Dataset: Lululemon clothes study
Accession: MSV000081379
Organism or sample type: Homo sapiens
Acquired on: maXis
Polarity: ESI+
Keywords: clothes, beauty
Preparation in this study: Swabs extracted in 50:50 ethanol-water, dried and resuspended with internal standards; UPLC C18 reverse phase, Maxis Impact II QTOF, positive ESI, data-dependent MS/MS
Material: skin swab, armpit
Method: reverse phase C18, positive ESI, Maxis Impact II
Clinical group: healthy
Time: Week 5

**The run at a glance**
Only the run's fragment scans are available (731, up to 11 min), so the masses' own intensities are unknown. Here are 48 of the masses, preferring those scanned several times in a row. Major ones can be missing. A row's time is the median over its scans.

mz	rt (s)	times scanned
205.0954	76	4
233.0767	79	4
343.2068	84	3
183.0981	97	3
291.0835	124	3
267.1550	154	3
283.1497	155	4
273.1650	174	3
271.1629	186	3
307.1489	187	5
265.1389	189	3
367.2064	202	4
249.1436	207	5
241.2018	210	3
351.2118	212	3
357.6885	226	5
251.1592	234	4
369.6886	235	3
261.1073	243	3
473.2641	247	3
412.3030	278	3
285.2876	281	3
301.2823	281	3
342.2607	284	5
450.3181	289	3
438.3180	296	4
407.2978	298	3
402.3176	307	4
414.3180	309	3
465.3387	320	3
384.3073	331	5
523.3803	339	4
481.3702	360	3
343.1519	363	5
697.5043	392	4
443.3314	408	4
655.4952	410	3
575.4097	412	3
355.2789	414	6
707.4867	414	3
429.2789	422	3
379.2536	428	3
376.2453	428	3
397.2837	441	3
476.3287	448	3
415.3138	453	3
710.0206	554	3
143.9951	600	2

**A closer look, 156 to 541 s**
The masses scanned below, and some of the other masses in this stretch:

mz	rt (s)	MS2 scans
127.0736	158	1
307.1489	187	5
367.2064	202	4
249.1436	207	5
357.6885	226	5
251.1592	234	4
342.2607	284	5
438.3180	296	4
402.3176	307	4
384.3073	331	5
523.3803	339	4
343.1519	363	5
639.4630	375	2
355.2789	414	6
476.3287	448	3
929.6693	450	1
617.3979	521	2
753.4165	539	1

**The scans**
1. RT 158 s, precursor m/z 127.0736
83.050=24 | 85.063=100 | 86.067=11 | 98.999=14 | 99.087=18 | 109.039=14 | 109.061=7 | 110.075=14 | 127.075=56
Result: Tentative composition C7H11O2+. A better scan would help confirm this. Confidence 0.90.
Peak formulas, by exact mass: m/z 83.050 C5H7O+ loss of C2H4O; m/z 85.063 C5H9O+ loss of C2H2O; m/z 127.075 C7H11O2+ (precursor)
Structure candidates for C7H10O2 [M+H]+, most likely first: 0.38 5-methylhex-4-ene-2,3-dione, CC(=O)C(=O)C=C(C)C; 0.10 3-methylhex-3-ene-2,5-dione, CC(=O)C=C(C)C(C)=O; 0.04 hept-3-ene-2,6-dione, CC(=O)C=CCC(C)=O; 0.48 none of these

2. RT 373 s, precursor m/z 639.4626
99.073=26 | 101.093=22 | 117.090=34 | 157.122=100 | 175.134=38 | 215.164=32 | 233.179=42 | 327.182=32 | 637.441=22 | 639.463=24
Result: Tentative composition C33H67O11+. A better scan would help confirm this. Much of the strong signal is not assigned to this ion.

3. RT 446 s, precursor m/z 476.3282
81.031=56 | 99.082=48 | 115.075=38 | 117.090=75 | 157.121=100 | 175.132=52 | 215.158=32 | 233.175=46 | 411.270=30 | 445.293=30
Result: Fragments with one fitting formula: 99.082 C6H11O+.

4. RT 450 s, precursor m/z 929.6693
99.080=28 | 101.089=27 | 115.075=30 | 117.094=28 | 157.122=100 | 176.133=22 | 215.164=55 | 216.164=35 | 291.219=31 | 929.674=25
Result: Tentative composition C48H97O16+. A better scan would help confirm this. Confidence 0.80.
Peak formulas, by exact mass: m/z 99.080 C6H11O+; m/z 115.075 C6H11O2+; m/z 157.122 C9H17O2+; m/z 215.164 C12H23O3+; m/z 291.219 C15H31O5+; m/z 929.674 C48H97O16+ (precursor)

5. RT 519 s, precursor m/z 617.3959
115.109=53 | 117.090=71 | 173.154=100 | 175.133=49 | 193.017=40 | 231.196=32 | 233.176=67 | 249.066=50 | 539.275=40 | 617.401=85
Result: Unassigned.

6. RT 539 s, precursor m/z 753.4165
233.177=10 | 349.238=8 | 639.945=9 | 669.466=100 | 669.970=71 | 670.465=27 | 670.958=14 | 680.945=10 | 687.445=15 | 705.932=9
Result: Not annotated.

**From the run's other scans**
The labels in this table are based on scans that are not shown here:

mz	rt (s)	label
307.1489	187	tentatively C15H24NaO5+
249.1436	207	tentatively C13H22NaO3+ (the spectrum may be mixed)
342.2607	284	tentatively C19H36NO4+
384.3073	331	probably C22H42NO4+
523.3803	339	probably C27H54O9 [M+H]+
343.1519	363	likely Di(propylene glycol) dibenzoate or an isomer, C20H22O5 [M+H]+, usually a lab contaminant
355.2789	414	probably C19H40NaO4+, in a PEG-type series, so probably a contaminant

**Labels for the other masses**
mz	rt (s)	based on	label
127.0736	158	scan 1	tentatively C7H11O2+
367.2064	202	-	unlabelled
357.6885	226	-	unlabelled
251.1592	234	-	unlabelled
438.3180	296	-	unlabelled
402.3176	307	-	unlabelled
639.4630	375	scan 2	tentatively C33H67O11+ (the spectrum may be mixed)
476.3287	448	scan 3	unlabelled
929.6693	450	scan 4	tentatively C48H97O16+
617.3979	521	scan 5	unlabelled
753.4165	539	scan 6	unlabelled